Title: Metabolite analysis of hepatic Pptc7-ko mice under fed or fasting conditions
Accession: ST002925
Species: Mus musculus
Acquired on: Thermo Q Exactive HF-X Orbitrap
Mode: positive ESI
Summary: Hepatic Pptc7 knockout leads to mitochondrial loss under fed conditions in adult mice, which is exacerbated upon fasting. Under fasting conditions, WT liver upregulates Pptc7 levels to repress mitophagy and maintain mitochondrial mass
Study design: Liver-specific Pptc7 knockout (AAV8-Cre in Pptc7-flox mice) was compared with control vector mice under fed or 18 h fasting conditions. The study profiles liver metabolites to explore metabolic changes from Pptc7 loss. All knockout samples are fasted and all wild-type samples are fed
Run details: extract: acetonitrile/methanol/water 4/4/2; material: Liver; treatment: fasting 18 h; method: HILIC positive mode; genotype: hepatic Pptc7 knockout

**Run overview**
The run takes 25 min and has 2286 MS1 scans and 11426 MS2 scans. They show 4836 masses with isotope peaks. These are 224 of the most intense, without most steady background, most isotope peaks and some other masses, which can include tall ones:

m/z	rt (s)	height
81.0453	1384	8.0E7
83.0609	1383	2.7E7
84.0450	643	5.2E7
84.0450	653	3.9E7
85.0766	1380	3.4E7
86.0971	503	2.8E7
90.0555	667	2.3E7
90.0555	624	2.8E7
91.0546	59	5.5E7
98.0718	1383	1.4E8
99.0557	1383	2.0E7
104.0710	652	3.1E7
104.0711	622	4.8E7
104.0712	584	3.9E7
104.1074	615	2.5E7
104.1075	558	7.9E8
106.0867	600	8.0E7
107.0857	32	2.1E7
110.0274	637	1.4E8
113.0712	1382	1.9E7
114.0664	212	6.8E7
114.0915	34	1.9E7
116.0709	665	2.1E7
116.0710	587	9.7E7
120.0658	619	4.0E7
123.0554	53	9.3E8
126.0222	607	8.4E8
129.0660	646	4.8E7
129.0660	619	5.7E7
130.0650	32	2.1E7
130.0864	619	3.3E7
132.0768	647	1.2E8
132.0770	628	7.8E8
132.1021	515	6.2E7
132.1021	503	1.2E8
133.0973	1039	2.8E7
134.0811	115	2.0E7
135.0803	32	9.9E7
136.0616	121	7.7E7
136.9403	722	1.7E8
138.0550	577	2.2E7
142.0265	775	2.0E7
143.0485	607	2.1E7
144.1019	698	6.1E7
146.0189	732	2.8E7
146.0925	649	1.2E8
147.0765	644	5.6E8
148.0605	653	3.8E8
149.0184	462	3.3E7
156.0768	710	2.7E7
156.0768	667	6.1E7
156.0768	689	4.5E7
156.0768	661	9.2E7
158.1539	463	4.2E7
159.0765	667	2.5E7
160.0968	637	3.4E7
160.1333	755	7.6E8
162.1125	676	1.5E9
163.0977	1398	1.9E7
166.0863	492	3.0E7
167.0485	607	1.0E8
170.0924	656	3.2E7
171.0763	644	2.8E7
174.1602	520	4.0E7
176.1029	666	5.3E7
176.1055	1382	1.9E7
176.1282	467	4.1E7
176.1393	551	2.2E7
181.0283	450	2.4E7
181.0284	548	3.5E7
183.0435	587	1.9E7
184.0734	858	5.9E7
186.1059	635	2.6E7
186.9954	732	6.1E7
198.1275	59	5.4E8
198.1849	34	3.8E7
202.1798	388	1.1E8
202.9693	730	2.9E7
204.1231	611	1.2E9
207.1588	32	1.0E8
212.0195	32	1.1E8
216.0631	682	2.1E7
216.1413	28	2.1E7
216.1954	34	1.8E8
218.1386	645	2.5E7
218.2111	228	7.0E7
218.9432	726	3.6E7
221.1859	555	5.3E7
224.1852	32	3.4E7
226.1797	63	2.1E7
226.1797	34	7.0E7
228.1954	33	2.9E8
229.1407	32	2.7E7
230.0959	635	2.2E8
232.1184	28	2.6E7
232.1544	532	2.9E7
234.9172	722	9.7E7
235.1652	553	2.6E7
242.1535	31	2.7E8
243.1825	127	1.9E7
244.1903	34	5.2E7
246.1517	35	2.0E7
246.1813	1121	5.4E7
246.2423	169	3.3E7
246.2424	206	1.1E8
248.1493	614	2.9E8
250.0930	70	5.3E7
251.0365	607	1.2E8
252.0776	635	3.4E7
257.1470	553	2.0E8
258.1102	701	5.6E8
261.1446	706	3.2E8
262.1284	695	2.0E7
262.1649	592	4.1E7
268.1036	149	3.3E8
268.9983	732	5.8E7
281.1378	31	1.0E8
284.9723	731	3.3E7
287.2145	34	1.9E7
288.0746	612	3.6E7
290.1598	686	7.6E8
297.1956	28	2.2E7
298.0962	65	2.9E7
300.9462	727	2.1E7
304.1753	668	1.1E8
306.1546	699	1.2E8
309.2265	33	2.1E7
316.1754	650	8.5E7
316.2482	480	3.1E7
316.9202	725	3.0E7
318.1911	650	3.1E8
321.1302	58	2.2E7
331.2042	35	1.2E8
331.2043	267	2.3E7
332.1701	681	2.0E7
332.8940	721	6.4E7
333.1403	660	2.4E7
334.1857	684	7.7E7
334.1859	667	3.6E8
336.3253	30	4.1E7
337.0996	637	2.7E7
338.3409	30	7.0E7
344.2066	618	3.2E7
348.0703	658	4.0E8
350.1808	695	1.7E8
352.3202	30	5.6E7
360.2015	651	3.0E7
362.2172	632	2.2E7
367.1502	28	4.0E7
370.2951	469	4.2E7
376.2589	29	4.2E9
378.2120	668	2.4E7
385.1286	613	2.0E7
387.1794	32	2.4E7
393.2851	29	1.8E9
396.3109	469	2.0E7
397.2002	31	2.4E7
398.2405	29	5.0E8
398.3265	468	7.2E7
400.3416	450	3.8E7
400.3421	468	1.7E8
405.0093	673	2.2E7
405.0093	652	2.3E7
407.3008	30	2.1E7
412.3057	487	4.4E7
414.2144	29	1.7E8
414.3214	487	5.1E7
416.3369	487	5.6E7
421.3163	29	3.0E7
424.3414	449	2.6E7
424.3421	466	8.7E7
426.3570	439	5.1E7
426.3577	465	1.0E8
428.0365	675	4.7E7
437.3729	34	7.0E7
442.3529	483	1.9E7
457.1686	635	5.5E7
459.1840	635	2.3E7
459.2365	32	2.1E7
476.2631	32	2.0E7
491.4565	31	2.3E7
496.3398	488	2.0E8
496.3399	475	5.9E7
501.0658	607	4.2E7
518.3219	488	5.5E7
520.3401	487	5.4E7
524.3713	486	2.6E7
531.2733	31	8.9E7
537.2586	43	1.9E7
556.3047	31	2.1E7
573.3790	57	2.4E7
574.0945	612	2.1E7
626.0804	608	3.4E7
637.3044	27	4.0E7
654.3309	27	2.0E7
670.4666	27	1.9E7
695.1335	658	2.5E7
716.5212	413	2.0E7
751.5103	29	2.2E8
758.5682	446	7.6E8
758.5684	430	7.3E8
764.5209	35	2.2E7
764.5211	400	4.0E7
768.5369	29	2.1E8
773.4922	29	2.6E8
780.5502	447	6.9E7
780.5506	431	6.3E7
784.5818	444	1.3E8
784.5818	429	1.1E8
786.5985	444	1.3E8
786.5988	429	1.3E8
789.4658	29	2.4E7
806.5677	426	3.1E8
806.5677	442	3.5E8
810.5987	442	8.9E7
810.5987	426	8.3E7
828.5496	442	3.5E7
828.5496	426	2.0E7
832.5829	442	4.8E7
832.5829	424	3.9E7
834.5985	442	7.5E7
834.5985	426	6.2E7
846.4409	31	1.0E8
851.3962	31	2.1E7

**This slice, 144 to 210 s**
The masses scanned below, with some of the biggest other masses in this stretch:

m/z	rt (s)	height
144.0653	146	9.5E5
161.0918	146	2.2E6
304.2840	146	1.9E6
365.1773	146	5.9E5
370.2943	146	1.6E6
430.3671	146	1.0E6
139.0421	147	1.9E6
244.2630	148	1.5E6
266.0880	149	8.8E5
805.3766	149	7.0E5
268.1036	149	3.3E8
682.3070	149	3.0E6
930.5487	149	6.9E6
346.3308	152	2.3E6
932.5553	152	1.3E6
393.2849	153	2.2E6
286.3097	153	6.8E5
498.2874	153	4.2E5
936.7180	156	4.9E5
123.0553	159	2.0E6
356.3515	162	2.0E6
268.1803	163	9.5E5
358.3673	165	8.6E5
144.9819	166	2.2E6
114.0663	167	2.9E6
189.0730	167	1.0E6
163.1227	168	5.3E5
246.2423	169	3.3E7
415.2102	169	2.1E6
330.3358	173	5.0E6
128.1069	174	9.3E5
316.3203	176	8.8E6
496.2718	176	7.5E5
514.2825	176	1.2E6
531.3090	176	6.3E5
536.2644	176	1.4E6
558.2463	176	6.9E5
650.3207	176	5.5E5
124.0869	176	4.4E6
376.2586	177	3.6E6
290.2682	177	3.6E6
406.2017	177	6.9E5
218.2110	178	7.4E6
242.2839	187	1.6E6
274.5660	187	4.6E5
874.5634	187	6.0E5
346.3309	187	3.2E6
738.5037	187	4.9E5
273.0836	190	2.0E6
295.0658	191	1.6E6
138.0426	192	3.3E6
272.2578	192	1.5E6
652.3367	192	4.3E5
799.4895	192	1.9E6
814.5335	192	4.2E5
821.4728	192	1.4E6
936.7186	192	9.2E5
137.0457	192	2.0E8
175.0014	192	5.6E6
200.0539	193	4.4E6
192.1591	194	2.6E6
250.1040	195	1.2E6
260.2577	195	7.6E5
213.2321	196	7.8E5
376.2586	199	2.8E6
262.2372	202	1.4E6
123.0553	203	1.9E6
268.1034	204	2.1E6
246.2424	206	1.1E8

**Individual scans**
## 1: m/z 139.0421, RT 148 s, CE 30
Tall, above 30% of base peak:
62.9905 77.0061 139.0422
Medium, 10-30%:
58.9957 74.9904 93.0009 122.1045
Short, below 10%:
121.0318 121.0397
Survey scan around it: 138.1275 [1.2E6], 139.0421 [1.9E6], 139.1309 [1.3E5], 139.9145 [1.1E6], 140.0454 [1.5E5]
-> Ion C4H11O3S+, likely [M+H]+ of C4H10O3S; structure open.
Fragment ions: 58.9957: C2H3S+; 62.9905: CH3OS+ (loss of C3H8O2); 74.9904: C2H3OS+; 77.0061: C2H5OS+ (loss of C2H6O2); 93.0009: C2H5O2S+ (loss of C2H6O); 121.0318: C4H9O2S+ (loss of H2O); 139.0422: C4H11O3S+ (precursor)
Structure candidates for C4H10O3S [M+H]+, most likely first: bis(2-hydroxyethyl)-oxidosulfanium, [O-][S+](CCO)CCO: 0.22; none of these: 0.78

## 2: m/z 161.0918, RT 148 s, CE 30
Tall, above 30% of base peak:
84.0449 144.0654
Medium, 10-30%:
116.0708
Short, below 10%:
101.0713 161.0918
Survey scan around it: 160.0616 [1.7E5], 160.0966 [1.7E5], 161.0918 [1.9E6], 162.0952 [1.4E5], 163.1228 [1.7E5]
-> The ion is C6H13N2O3+. Likely class: Carboxylic acids and derivatives.
Fragment ions: 84.0449: C4H6NO+ (loss of C2H7NO2); 101.0713: C4H9N2O+ (loss of C2H4O2); 116.0708: C5H10NO2+ (loss of CH3NO); 144.0654: C6H10NO3+ (loss of NH3); 161.0918: C6H13N2O3+ (precursor)

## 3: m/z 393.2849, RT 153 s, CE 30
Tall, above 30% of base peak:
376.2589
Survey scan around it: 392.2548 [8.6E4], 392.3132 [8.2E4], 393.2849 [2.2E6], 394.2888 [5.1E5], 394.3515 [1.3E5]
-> Tentative composition C21H37N4O3+. This scan alone may not settle the call.
Fragment ions: 376.2589: C21H34N3O3+ (loss of NH3)
Structure candidates for C21H33N3O3 [M+NH4]+, most likely first: CC(C)(C)C(=O)Nc1cc(NC(=O)C(C)(C)C)cc(NC(=O)C(C)(C)C)c1: 0.28; CC(C)(C)C(=O)Nc1ccc(NC(=O)C(C)(C)C)c(NC(=O)C(C)(C)C)c1: 0.04; CC(C)CC(=O)Nc1cc(NC(=O)C(C)(C)C)cc(NC(=O)C(C)(C)C)c1: 0.03; none of these: 0.65

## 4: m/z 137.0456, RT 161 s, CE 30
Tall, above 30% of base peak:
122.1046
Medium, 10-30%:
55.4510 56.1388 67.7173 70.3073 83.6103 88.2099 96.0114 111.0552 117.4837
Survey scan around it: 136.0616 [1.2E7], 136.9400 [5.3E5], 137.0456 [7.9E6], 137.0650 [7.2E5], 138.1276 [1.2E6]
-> The ion is C5H5N4O+. This scan alone may not settle the call. Much of the strong signal is not assigned to this ion.

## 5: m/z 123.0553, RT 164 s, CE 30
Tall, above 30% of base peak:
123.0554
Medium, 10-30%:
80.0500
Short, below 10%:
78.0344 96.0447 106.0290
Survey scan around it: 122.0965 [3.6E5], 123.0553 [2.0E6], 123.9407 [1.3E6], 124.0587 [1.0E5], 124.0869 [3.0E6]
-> [M+H]+ of C6H6N2O; probably Nicotinamide, NC(=O)c1cccnc1 or a near isomer. Likely class: Pyridines and derivatives.
Fragment ions: 78.0344: C5H4N+ (loss of CH3NO); 80.0500: C5H6N+ (loss of HNCO); 96.0447: C5H6NO+ (loss of HCN); 106.0290: C6H4NO+ (loss of NH3); 123.0554: C6H7N2O+ (precursor)
Structure candidates for C6H6N2O [M+H]+, most likely first: Nicotinamide, NC(=O)c1cccnc1: 0.45; none of these: 0.55

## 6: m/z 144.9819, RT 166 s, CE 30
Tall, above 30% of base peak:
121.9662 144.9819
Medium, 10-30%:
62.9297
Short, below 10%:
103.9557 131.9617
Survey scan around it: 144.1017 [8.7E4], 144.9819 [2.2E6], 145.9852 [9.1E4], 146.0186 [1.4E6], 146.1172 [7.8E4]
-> Reads as inorganic or metal-containing ion.

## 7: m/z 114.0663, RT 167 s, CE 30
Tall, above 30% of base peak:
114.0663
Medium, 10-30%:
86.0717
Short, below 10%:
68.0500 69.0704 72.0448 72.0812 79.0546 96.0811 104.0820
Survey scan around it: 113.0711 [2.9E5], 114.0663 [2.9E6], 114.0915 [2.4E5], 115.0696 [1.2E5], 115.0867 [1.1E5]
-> [M+H]+ of C4H7N3O; a weak lead is Creatinine, CN1CC(=O)NC1=N or something close to it. Likely class: Carboxylic acids and derivatives.
Fragment ions: 72.0448: C3H6NO+ (loss of CH2N2); 86.0717: C3H8N3+ (loss of CO); 114.0663: C4H8N3O+ (precursor)
Structure candidates, most likely first: Creatinine, CN1CC(=O)NC1=N as [M+H]+: 0.27; Creatine, CN(CC(=O)O)C(=N)N as [M+H-H2O]+: 0.07; none of these: 0.66

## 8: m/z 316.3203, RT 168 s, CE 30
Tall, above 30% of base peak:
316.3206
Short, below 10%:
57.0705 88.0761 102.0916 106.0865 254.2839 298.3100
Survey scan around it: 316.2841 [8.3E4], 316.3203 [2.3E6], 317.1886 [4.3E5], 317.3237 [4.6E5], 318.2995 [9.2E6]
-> [M+H]+ of C19H41NO2; a weak lead is 2-[2-hydroxyethyl(pentadecyl)amino]ethanol, CCCCCCCCCCCCCCCN(CCO)CCO or something close to it.
Fragment ions: 57.0705: C4H9+; 88.0761: C4H10NO+; 102.0916: C5H12NO+; 106.0865: C4H12NO2+; 254.2839: C17H36N+ (loss of C2H6O2); 298.3100: C19H40NO+ (loss of H2O); 316.3206: C19H42NO2+ (precursor)

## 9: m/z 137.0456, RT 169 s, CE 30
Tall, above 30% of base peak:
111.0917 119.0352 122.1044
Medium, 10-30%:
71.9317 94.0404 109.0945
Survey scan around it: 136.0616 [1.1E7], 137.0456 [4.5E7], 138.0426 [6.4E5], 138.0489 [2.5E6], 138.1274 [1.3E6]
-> Ion C5H5N4O+, likely [M+H]+ of C5H4N4O; structure open. Much of the strong signal is not assigned to this ion.

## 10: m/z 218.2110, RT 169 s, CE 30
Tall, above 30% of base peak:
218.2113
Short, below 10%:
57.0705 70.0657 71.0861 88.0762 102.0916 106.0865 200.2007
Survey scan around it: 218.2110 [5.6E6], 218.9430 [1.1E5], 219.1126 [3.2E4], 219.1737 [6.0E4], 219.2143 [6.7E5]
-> [M+H]+ of C12H27NO2; best candidate, uncertain: 2-[2-hydroxyethyl(octyl)amino]ethanol, CCCCCCCCN(CCO)CCO. Likely class: Organonitrogen compounds.
Fragment ions: 57.0705: C4H9+; 70.0657: C4H8N+; 71.0861: C5H11+; 88.0762: C4H10NO+; 102.0916: C5H12NO+; 106.0865: C4H12NO2+; 200.2007: C12H26NO+ (loss of H2O); 218.2113: C12H28NO2+ (precursor)
Structure candidates, most likely first: 2-[2-hydroxyethyl(octyl)amino]ethanol, CCCCCCCCN(CCO)CCO as [M+H]+: 0.59; Dodecanoic acid, CCCCCCCCCCCC(=O)O as [M+NH4]+: 0.07; none of these: 0.34

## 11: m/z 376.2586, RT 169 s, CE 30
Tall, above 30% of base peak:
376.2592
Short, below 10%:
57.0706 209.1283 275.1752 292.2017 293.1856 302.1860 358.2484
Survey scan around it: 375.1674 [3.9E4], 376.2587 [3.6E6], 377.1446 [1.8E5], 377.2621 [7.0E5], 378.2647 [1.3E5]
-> [M+H]+ of C21H33N3O3, probably CC(C)(C)C(=O)Nc1cc(NC(=O)C(C)(C)C)cc(NC(=O)C(C)(C)C)c1. Likely class: Benzene and substituted derivatives.
Fragment ions: 57.0706: C4H9+; 209.1283: C11H17N2O2+; 275.1752: C16H23N2O2+; 292.2017: C16H26N3O2+ (loss of C5H8O); 293.1856: C16H25N2O3+ (loss of C5H9N); 302.1860: C17H24N3O2+ (loss of C4H10O); 358.2484: C21H32N3O2+ (loss of H2O); 376.2592: C21H34N3O3+ (precursor)
Structure candidates for C21H33N3O3 [M+H]+, most likely first: CC(C)(C)C(=O)Nc1cc(NC(=O)C(C)(C)C)cc(NC(=O)C(C)(C)C)c1: 0.76; none of these: 0.24

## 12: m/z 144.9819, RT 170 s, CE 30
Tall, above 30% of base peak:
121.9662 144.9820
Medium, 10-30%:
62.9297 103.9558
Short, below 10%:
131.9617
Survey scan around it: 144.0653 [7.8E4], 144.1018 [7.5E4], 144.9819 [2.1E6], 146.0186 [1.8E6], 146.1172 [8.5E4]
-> Reads as inorganic or metal-containing ion.

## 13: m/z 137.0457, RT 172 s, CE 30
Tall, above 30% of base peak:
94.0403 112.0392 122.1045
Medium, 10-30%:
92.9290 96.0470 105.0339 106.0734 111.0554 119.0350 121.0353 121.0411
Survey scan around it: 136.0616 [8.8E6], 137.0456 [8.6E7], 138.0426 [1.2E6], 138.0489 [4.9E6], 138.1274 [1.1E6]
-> The ion is C5H5N4O+. Much of the strong signal is not assigned to this ion.

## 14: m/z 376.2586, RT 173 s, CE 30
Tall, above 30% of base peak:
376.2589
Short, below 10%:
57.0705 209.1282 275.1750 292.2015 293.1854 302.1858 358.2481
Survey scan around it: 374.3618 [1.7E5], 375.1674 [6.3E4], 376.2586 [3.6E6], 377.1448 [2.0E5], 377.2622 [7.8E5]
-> [M+H]+ of C21H33N3O3, probably CC(C)(C)C(=O)Nc1cc(NC(=O)C(C)(C)C)cc(NC(=O)C(C)(C)C)c1. Likely class: Benzene and substituted derivatives.
Fragment ions: 57.0705: C4H9+; 209.1282: C11H17N2O2+; 275.1750: C16H23N2O2+; 292.2015: C16H26N3O2+ (loss of C5H8O); 293.1854: C16H25N2O3+ (loss of C5H9N); 302.1858: C17H24N3O2+ (loss of C4H10O); 358.2481: C21H32N3O2+ (loss of H2O); 376.2589: C21H34N3O3+ (precursor)
Structure candidates for C21H33N3O3 [M+H]+, most likely first: CC(C)(C)C(=O)Nc1cc(NC(=O)C(C)(C)C)cc(NC(=O)C(C)(C)C)c1: 0.76; none of these: 0.24

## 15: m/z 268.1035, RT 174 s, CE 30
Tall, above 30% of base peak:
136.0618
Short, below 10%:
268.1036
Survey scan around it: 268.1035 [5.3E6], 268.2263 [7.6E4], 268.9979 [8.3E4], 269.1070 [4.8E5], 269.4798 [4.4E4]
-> The ion is C10H14N5O4+. This scan alone may not settle the call.
Fragment ions: 136.0618: C5H6N5+; 268.1036: C10H14N5O4+ (precursor)
Structure candidates for C10H13N5O4 [M+H]+, most likely first: 2-(hydroxymethyl)-5-(2-imino-1H-purin-9-yl)oxolane-3,4-diol, N=c1nc2c(c[nH]1)ncn2C1OC(CO)C(O)C1O: 0.12; Adenosine, Nc1ncnc2c1ncn2C1OC(CO)C(O)C1O: 0.08; 2-(6-aminopurin-9-yl)-5-methoxyoxolane-3,4-diol, COC1OC(n2cnc3c(N)ncnc32)C(O)C1O: 0.07; none of these: 0.73

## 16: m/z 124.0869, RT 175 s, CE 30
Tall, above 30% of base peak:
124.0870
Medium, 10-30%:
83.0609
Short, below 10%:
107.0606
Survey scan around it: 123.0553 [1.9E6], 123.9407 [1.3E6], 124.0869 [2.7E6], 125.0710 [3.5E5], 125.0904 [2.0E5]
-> The ion is C6H10N3+. This scan alone may not settle the call.
Fragment ions: 83.0609: C4H7N2+ (loss of C2H3N); 107.0606: C6H7N2+ (loss of NH3); 124.0870: C6H10N3+ (precursor)

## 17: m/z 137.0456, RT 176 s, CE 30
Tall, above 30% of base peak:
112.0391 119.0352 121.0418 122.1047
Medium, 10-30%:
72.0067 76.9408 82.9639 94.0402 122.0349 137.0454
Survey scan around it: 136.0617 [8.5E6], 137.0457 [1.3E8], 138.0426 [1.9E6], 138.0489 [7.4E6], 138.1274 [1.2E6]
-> The ion is C5H5N4O+.

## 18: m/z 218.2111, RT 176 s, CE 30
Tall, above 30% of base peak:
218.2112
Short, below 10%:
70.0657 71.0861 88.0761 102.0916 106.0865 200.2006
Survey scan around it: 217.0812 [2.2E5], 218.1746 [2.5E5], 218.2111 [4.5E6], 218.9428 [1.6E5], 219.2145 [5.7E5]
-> [M+H]+ of C12H27NO2; best candidate, uncertain: 2-[2-hydroxyethyl(octyl)amino]ethanol, CCCCCCCCN(CCO)CCO. Likely class: Organonitrogen compounds.
Fragment ions: 70.0657: C4H8N+; 71.0861: C5H11+; 88.0761: C4H10NO+; 102.0916: C5H12NO+; 106.0865: C4H12NO2+; 200.2006: C12H26NO+ (loss of H2O); 218.2112: C12H28NO2+ (precursor)
Structure candidates, most likely first: 2-[2-hydroxyethyl(octyl)amino]ethanol, CCCCCCCCN(CCO)CCO as [M+H]+: 0.58; Dodecanoic acid, CCCCCCCCCCCC(=O)O as [M+NH4]+: 0.07; none of these: 0.35

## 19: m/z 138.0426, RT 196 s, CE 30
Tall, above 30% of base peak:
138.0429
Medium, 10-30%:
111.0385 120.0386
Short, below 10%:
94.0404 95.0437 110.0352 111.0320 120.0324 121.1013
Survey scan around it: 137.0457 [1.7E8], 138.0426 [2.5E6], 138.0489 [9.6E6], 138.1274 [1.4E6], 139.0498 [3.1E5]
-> Low-mass fragments fit 110.0352 C4H4N3O+. No confident formula. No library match. The spectrum may be mixed.

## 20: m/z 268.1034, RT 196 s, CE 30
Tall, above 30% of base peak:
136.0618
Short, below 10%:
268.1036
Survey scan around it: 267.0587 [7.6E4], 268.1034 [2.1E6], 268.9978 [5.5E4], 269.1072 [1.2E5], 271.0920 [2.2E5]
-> [M+H]+ of C10H13N5O4; best candidate, uncertain: Adenosine, Nc1ncnc2c1ncn2C1OC(CO)C(O)C1O. This scan alone may not settle the call.
Fragment ions: 136.0618: C5H6N5+; 268.1036: C10H14N5O4+ (precursor)
Structure candidates for C10H13N5O4 [M+H]+, most likely first: Adenosine, Nc1ncnc2c1ncn2C1OC(CO)C(O)C1O: 0.63; none of these: 0.37

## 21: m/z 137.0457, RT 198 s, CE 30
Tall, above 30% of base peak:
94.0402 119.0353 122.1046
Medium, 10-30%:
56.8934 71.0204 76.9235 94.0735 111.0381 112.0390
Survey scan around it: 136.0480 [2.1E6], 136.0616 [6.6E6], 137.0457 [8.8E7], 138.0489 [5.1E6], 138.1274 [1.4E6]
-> Ion C5H5N4O+, likely [M+H]+ of C5H4N4O; structure open. Much of the strong signal is not assigned to this ion.

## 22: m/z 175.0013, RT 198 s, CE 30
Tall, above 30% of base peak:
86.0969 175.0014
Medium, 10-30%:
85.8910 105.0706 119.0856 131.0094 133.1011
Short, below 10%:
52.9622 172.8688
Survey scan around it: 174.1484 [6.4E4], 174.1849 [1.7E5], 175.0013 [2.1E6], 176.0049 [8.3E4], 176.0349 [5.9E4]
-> This mass peaks at the same time as that of scan 9, and together they fit one molecule, C5H4N4O, as [M+H]+ there and [M+K]+ here. So this ion is probably C5H4KN4O+.

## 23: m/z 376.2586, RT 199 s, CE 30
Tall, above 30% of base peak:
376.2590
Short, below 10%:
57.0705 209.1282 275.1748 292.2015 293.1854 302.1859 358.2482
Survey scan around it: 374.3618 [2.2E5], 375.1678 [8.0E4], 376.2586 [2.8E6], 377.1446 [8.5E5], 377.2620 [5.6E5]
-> [M+H]+ of C21H33N3O3, probably CC(C)(C)C(=O)Nc1cc(NC(=O)C(C)(C)C)cc(NC(=O)C(C)(C)C)c1. Likely class: Benzene and substituted derivatives.
Fragment ions: 57.0705: C4H9+; 209.1282: C11H17N2O2+; 275.1748: C16H23N2O2+; 292.2015: C16H26N3O2+ (loss of C5H8O); 293.1854: C16H25N2O3+ (loss of C5H9N); 302.1859: C17H24N3O2+ (loss of C4H10O); 358.2482: C21H32N3O2+ (loss of H2O); 376.2590: C21H34N3O3+ (precursor)
Structure candidates for C21H33N3O3 [M+H]+, most likely first: CC(C)(C)C(=O)Nc1cc(NC(=O)C(C)(C)C)cc(NC(=O)C(C)(C)C)c1: 0.76; none of these: 0.24

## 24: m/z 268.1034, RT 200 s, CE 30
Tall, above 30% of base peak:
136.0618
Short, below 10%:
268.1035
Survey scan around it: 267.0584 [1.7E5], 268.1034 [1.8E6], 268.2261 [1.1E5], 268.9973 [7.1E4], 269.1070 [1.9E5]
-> The ion is C10H14N5O4+. This scan alone may not settle the call.
Fragment ions: 136.0618: C5H6N5+; 268.1035: C10H14N5O4+ (precursor)
Structure candidates for C10H13N5O4 [M+H]+, most likely first: 2-(hydroxymethyl)-5-(2-imino-1H-purin-9-yl)oxolane-3,4-diol, N=c1nc2c(c[nH]1)ncn2C1OC(CO)C(O)C1O: 0.10; Adenosine, Nc1ncnc2c1ncn2C1OC(CO)C(O)C1O: 0.06; Nc1nncc2c1ncn2C1OC(CO)C(O)C1O: 0.04; none of these: 0.80

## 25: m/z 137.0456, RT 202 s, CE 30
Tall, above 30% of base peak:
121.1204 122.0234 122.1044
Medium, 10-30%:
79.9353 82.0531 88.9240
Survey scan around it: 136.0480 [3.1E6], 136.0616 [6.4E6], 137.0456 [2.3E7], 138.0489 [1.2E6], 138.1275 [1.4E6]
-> The ion is C5H5N4O+. This scan alone may not settle the call. Much of the strong signal is not assigned to this ion.

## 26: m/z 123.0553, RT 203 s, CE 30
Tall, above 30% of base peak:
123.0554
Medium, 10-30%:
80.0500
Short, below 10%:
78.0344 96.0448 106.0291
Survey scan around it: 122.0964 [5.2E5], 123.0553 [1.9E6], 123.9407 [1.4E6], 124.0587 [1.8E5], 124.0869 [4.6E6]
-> [M+H]+ of C6H6N2O; probably Nicotinamide, NC(=O)c1cccnc1 or a near isomer. Likely class: Pyridines and derivatives.
Fragment ions: 78.0344: C5H4N+ (loss of CH3NO); 80.0500: C5H6N+ (loss of HNCO); 96.0448: C5H6NO+ (loss of HCN); 106.0291: C6H4NO+ (loss of NH3); 123.0554: C6H7N2O+ (precursor)
Structure candidates for C6H6N2O [M+H]+, most likely first: Nicotinamide, NC(=O)c1cccnc1: 0.45; none of these: 0.55

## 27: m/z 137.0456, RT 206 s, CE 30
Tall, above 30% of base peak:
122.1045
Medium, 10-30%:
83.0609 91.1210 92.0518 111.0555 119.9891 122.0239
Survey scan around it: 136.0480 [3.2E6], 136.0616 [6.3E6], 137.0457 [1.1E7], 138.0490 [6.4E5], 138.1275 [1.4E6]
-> The ion is C5H5N4O+. This scan alone may not settle the call. Much of the strong signal is not assigned to this ion.

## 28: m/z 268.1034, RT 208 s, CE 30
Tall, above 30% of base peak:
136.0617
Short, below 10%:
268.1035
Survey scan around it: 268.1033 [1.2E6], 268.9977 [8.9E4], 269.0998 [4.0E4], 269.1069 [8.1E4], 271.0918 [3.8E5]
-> The ion is C10H14N5O4+. This scan alone may not settle the call.
Fragment ions: 136.0617: C5H6N5+; 268.1035: C10H14N5O4+ (precursor)
Structure candidates for C10H13N5O4 [M+H]+, most likely first: 2-(hydroxymethyl)-5-(2-imino-1H-purin-9-yl)oxolane-3,4-diol, N=c1nc2c(c[nH]1)ncn2C1OC(CO)C(O)C1O: 0.10; Adenosine, Nc1ncnc2c1ncn2C1OC(CO)C(O)C1O: 0.09; Nc1nncc2c1ncn2C1OC(CO)C(O)C1O: 0.04; none of these: 0.77

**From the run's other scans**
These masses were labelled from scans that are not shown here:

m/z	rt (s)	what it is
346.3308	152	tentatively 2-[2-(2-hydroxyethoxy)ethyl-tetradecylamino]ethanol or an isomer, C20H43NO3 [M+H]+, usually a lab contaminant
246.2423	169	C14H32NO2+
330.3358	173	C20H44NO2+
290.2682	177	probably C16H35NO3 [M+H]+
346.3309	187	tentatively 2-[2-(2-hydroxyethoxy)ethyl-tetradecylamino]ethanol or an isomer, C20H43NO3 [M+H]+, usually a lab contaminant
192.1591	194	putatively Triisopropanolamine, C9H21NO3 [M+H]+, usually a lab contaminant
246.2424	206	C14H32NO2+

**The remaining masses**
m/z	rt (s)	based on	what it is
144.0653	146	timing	probably an in-source fragment of the molecule that gives 161.0918 (C6H13N2O3+)
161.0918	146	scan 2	C6H13N2O3+
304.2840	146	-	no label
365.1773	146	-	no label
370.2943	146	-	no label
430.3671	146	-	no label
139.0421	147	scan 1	probably C4H10O3S [M+H]+
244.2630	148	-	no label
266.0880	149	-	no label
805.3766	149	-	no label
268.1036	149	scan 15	probably C10H14N5O4+
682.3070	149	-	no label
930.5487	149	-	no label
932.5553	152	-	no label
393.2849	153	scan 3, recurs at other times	tentatively C21H37N4O3+ (perhaps background, or a peak's tail)
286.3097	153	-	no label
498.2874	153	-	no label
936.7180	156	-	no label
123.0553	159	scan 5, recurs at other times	likely Nicotinamide or an isomer, C6H6N2O [M+H]+ (perhaps background, or a peak's tail)
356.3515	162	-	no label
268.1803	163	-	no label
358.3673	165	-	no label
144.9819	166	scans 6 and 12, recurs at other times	probably an inorganic or metal-containing ion (perhaps background, or a peak's tail)
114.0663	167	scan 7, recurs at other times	tentatively Creatinine or an isomer, C4H7N3O [M+H]+ (perhaps background, or a peak's tail)
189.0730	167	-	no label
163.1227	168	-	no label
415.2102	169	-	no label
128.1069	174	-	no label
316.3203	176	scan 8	tentatively 2-[2-hydroxyethyl(pentadecyl)amino]ethanol or an isomer, C19H41NO2 [M+H]+, usually a lab contaminant
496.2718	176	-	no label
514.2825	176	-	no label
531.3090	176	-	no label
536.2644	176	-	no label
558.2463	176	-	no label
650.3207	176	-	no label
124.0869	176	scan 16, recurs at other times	probably C6H10N3+ (perhaps background, or a peak's tail)
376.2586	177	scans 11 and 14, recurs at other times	likely CC(C)(C)C(=O)Nc1cc(NC(=O)C(C)(C)C)cc(NC(=O)C(C)(C)C)c1, C21H33N3O3 [M+H]+, usually a lab contaminant (perhaps background, or a peak's tail)
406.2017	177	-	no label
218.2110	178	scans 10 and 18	tentatively 2-[2-hydroxyethyl(octyl)amino]ethanol, C12H27NO2 [M+H]+, usually a lab contaminant
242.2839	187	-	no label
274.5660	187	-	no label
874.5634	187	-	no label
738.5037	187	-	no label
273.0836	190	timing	probably [2M+H]+ of the molecule that gives 137.0457 (C5H4N4O)
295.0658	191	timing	probably [2M+Na]+ of the molecule that gives 137.0457 (C5H4N4O)
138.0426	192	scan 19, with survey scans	probably an isotope peak of 137.0457
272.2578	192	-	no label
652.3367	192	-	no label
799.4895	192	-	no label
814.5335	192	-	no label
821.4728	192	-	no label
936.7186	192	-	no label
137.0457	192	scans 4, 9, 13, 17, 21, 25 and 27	probably C5H4N4O [M+H]+ (the spectrum may be mixed)
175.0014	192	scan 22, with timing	probably [M+K]+ of the molecule that gives 137.0457 (C5H4N4O)
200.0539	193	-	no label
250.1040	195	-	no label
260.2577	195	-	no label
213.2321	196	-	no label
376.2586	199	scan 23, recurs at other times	likely CC(C)(C)C(=O)Nc1cc(NC(=O)C(C)(C)C)cc(NC(=O)C(C)(C)C)c1, C21H33N3O3 [M+H]+, usually a lab contaminant (perhaps background, or a peak's tail)
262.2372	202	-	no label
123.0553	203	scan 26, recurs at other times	likely Nicotinamide or an isomer, C6H6N2O [M+H]+ (perhaps background, or a peak's tail)
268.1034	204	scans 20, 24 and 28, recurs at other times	tentatively Adenosine, C10H13N5O4 [M+H]+ (perhaps background, or a peak's tail)

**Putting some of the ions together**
- At 192 s, 4 masses probably come from one molecule, C5H4N4O: 137.0457 [M+H]+, 175.0014 [M+K]+, 273.0836 [2M+H]+ and 295.0658 [2M+Na]+.